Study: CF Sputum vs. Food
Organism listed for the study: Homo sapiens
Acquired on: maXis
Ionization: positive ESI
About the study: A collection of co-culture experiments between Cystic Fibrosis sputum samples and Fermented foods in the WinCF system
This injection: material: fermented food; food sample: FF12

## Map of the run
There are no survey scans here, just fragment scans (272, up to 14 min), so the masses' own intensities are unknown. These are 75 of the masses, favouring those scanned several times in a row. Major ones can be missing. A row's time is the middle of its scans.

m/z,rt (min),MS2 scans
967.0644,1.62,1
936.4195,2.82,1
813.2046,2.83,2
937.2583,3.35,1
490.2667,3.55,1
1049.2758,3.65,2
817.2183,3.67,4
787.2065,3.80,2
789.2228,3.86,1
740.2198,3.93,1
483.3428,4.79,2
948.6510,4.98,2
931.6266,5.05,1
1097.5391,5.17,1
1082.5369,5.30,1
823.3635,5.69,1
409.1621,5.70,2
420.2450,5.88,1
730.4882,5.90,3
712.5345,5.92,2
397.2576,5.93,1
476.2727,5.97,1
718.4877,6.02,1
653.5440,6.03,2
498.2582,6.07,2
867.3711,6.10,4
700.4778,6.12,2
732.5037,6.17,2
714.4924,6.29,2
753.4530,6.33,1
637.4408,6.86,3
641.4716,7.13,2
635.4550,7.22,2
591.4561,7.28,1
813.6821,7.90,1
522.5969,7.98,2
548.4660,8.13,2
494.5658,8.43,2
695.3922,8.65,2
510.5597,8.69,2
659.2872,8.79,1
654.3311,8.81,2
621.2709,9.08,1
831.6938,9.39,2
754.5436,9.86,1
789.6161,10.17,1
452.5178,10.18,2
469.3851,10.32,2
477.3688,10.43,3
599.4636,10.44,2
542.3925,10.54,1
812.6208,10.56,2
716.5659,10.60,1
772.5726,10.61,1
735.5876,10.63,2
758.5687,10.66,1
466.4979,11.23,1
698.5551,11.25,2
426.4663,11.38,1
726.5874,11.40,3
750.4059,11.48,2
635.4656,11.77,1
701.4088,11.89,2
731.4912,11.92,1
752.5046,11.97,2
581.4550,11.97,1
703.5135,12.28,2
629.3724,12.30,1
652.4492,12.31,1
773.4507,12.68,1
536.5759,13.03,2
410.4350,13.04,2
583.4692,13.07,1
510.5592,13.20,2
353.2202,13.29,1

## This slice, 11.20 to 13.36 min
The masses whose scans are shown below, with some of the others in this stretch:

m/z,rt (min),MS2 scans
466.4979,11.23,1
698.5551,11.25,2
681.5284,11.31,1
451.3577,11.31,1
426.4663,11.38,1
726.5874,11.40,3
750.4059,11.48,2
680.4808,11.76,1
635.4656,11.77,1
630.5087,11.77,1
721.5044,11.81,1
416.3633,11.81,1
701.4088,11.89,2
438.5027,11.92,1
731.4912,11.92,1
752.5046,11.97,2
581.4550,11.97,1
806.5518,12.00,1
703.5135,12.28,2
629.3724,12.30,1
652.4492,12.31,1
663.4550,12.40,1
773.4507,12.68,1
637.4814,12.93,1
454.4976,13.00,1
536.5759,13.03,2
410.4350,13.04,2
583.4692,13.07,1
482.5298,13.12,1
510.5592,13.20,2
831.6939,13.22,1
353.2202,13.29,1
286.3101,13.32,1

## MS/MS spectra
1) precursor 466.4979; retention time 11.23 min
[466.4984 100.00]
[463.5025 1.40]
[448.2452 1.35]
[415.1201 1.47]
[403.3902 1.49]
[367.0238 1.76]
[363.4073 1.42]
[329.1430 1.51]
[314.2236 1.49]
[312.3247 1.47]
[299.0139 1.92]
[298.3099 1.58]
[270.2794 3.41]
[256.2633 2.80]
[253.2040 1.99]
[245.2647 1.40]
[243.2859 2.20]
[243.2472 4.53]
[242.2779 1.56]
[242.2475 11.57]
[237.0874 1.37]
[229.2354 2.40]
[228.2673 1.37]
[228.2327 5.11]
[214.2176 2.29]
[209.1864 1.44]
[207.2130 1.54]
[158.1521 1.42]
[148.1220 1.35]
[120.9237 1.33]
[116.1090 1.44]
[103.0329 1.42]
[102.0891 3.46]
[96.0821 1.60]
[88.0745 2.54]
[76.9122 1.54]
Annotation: Likely formula C31H63NO ([M+H]+, ion C31H64NO+).

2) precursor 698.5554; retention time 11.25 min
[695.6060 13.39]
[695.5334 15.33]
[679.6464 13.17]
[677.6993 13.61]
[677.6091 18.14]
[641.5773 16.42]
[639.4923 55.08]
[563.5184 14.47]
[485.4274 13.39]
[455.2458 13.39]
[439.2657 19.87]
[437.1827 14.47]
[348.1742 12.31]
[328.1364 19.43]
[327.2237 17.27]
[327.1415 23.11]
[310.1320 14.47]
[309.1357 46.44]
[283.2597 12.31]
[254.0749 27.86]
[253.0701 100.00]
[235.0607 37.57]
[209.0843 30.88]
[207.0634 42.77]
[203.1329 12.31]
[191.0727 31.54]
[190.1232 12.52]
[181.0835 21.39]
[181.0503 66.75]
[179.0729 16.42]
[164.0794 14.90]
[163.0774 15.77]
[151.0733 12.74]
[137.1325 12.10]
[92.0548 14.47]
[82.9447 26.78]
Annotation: Ion formula probably C40H76NO8+. Another ion of the same compound would help confirm this.

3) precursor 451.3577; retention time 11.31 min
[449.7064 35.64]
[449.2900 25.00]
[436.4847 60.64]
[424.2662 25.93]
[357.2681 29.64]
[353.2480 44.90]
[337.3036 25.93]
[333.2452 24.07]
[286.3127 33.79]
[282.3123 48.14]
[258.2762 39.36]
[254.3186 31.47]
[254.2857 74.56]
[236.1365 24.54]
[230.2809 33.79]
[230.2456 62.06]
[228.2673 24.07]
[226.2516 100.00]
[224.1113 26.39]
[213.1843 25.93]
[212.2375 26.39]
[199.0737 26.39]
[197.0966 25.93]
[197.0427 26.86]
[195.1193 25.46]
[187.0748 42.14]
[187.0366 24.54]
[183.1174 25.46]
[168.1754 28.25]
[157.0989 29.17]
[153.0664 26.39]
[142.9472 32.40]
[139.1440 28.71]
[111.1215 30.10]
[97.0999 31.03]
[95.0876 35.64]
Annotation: Low-mass fragments fit 168.1754 C11H22N+, 153.0664 C7H9N2O2+. No confident formula. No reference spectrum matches.

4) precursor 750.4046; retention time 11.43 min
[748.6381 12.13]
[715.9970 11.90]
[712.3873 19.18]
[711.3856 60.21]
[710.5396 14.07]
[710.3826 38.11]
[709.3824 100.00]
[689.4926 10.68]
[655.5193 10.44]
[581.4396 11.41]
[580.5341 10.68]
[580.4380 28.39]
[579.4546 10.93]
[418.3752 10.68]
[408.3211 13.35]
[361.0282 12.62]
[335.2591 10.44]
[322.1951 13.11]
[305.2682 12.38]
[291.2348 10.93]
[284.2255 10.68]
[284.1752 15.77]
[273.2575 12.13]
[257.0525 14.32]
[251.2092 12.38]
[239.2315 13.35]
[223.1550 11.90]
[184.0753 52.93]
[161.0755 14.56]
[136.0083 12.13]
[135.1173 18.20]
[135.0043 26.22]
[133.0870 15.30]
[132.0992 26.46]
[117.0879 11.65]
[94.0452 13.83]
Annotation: Low-mass fragments fit 135.1173 C10H15+. No confident formula. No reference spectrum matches.

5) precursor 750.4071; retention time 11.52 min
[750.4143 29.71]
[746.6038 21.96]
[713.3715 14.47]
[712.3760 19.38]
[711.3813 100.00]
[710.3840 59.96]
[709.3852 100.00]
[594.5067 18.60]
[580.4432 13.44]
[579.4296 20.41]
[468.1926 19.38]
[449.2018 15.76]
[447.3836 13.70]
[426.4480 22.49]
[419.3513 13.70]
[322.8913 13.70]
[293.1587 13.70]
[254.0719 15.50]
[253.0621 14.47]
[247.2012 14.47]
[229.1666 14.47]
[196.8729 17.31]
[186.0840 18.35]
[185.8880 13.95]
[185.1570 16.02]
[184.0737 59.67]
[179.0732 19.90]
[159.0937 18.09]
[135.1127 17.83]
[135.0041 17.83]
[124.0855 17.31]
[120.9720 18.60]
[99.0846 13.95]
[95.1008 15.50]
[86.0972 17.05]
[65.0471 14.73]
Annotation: Low-mass fragments fit 135.1127 C5H15N2O2+, 86.0972 C5H12N+. No confident formula. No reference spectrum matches.

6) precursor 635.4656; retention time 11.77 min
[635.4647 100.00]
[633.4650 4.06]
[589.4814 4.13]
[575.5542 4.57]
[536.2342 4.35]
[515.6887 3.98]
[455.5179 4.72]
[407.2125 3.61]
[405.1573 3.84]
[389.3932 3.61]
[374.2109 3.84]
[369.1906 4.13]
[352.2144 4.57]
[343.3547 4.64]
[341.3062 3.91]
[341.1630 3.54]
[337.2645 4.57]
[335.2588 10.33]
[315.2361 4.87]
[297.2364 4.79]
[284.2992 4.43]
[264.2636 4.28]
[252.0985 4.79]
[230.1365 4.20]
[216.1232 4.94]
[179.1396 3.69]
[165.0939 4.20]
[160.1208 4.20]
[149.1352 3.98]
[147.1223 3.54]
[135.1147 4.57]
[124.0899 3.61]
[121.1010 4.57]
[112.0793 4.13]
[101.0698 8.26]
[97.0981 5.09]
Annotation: Ion formula C39H64NaO5+; adduct and structure open. Another ion of the same compound would help confirm this.

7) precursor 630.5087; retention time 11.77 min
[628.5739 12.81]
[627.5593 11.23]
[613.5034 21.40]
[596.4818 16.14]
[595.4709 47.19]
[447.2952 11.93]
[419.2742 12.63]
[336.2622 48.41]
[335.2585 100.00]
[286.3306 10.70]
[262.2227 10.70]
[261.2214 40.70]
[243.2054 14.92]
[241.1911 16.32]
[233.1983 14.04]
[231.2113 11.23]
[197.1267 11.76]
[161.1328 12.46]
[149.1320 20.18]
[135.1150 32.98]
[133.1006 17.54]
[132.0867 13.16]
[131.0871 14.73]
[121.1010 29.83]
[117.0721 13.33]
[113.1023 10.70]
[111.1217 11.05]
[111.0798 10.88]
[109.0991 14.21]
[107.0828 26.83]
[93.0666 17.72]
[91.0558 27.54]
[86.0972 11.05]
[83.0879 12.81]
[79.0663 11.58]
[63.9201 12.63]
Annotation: Ion formula C39H68NO5+; adduct and structure open.

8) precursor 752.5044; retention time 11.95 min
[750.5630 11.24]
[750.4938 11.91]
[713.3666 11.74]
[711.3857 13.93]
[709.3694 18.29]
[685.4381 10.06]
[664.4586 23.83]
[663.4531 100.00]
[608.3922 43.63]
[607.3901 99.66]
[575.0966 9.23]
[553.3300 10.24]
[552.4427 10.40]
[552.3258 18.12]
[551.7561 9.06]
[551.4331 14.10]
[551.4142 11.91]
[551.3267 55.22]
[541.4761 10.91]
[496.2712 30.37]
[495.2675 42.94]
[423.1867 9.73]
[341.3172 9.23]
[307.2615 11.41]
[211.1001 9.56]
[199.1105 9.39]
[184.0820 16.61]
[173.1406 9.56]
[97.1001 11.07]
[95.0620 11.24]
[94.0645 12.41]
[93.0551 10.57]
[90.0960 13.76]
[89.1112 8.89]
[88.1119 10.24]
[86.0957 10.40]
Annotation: Low-mass fragments fit 94.0645 C6H8N+, 93.0551 C3H9O3+, 88.1119 C5H14N+. Ranked ion formulas (unconfirmed): C36H76NNaO11P+ 0.09. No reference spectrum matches.

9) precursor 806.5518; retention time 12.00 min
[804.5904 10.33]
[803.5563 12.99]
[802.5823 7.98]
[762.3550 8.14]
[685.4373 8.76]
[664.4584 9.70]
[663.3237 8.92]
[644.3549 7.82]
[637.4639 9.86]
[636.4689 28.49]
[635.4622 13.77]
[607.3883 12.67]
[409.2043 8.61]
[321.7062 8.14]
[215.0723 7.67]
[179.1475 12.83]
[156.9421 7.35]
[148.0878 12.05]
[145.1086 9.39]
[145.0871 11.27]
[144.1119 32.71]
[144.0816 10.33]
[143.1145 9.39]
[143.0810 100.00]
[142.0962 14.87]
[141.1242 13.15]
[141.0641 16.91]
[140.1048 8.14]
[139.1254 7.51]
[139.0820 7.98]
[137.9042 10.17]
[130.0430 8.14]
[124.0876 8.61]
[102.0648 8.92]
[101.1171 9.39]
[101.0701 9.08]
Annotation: Low-mass fragments fit 145.1086 C5H13N4O+, 143.0810 C6H11N2O2+. No confident formula. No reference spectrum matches.

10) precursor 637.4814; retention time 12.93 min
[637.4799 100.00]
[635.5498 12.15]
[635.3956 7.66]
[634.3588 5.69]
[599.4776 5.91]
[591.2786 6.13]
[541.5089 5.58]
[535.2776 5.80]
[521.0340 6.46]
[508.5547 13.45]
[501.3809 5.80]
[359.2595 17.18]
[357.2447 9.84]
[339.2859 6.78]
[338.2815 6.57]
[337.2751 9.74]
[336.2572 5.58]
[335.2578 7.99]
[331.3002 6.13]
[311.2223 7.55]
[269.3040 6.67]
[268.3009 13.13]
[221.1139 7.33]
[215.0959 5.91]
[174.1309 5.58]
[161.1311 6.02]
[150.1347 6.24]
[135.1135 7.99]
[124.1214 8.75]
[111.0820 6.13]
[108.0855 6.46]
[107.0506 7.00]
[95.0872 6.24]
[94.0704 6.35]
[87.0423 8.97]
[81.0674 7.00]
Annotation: Ion formula probably C39H66NaO5+. Another ion of the same compound would help confirm this.

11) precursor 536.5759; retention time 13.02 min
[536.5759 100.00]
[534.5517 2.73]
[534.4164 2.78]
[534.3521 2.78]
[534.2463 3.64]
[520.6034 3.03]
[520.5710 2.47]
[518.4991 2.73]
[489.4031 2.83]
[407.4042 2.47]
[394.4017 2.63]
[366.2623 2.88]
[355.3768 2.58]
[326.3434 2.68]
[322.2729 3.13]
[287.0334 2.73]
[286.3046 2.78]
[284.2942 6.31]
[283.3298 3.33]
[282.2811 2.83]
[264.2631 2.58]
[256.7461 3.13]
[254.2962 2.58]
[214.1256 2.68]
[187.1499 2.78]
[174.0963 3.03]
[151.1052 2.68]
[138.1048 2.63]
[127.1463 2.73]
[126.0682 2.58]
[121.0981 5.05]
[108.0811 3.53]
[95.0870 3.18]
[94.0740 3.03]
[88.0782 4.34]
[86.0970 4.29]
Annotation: Ion formula probably C36H74NO+. This scan alone may not settle the call.

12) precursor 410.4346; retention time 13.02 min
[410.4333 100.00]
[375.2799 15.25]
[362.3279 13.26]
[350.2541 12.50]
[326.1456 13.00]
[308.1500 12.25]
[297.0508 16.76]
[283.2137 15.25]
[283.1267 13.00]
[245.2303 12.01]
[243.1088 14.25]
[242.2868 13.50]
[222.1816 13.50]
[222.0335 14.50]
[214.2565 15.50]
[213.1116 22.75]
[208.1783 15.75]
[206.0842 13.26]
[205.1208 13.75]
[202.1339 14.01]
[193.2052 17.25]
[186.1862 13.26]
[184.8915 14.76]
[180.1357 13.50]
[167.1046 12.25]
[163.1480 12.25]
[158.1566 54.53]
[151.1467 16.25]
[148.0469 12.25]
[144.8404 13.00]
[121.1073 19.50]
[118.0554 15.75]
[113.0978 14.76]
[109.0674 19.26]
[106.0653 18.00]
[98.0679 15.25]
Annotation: Low-mass fragments fit 163.1480 C12H19+, 106.0653 C7H8N+. No confident formula. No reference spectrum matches.

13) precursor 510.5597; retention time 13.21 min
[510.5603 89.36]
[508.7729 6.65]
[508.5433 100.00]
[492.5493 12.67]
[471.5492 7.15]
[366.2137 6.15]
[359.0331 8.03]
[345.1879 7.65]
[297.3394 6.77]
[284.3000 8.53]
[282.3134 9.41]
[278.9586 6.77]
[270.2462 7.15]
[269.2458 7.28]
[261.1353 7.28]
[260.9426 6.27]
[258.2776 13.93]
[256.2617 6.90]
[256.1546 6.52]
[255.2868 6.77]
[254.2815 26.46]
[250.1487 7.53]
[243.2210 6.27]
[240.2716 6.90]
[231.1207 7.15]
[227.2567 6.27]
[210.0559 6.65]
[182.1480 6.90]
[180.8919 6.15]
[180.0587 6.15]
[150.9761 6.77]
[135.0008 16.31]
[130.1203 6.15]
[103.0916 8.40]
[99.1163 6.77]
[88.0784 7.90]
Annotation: Ion formula probably C34H72NO+. This scan alone may not settle the call.

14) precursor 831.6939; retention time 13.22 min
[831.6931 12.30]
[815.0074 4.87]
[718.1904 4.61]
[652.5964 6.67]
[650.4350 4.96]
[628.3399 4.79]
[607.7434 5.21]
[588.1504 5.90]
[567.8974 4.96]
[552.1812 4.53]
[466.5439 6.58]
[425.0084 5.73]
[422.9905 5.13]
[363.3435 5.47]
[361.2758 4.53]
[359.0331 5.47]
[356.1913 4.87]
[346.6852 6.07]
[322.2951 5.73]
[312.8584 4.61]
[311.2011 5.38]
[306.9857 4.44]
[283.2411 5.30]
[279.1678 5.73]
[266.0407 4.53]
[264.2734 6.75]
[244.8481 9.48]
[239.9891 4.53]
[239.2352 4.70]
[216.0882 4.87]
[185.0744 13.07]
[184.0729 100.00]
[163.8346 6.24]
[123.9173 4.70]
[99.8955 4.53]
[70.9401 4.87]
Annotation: A weak lead: SM 42:0;O4, C47H97N2O8P, [M+H-H2O]+. (p = 0.57).
Annotated peaks: 184.0729 = C5H15NO4P+; 283.2411 = C21H31+; 311.2011 = C21H27O2+; 831.6931 = precursor

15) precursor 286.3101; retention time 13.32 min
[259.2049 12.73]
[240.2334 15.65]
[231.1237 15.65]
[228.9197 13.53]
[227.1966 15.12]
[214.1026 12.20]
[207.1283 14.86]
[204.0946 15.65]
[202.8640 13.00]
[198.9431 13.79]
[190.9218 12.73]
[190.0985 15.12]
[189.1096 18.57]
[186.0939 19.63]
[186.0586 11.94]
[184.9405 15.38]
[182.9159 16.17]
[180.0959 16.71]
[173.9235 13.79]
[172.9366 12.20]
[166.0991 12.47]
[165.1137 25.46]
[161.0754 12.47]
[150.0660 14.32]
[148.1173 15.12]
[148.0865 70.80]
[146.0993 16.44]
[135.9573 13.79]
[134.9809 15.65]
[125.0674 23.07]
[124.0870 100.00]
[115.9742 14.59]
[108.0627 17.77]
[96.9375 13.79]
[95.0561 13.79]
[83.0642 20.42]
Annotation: No confident formula. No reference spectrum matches.

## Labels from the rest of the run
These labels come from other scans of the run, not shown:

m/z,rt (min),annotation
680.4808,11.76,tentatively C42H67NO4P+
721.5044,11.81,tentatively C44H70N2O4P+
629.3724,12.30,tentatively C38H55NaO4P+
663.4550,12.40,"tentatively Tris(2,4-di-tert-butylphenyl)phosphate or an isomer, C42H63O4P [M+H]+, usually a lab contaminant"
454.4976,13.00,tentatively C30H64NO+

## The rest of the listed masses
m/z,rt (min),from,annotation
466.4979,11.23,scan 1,probably C31H63NO [M+H]+
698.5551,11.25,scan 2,tentatively C40H76NO8+
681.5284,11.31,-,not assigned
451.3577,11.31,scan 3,not assigned
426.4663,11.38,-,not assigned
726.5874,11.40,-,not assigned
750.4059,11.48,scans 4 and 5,not assigned
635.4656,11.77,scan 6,probably C39H64NaO5+
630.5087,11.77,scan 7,probably C39H68NO5+
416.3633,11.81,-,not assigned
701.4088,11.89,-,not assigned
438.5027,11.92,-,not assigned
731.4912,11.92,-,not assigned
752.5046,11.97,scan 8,not assigned
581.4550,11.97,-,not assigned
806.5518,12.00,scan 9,not assigned
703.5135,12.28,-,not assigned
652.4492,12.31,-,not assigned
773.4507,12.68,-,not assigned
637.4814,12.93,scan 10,tentatively C39H66NaO5+
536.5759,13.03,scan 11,tentatively C36H74NO+
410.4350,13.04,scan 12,not assigned
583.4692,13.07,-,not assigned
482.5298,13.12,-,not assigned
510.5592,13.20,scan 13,tentatively C34H72NO+
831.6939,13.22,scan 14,"tentatively SM 42:0;O4, C47H97N2O8P [M+H-H2O]+"
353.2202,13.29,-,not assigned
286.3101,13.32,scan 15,not assigned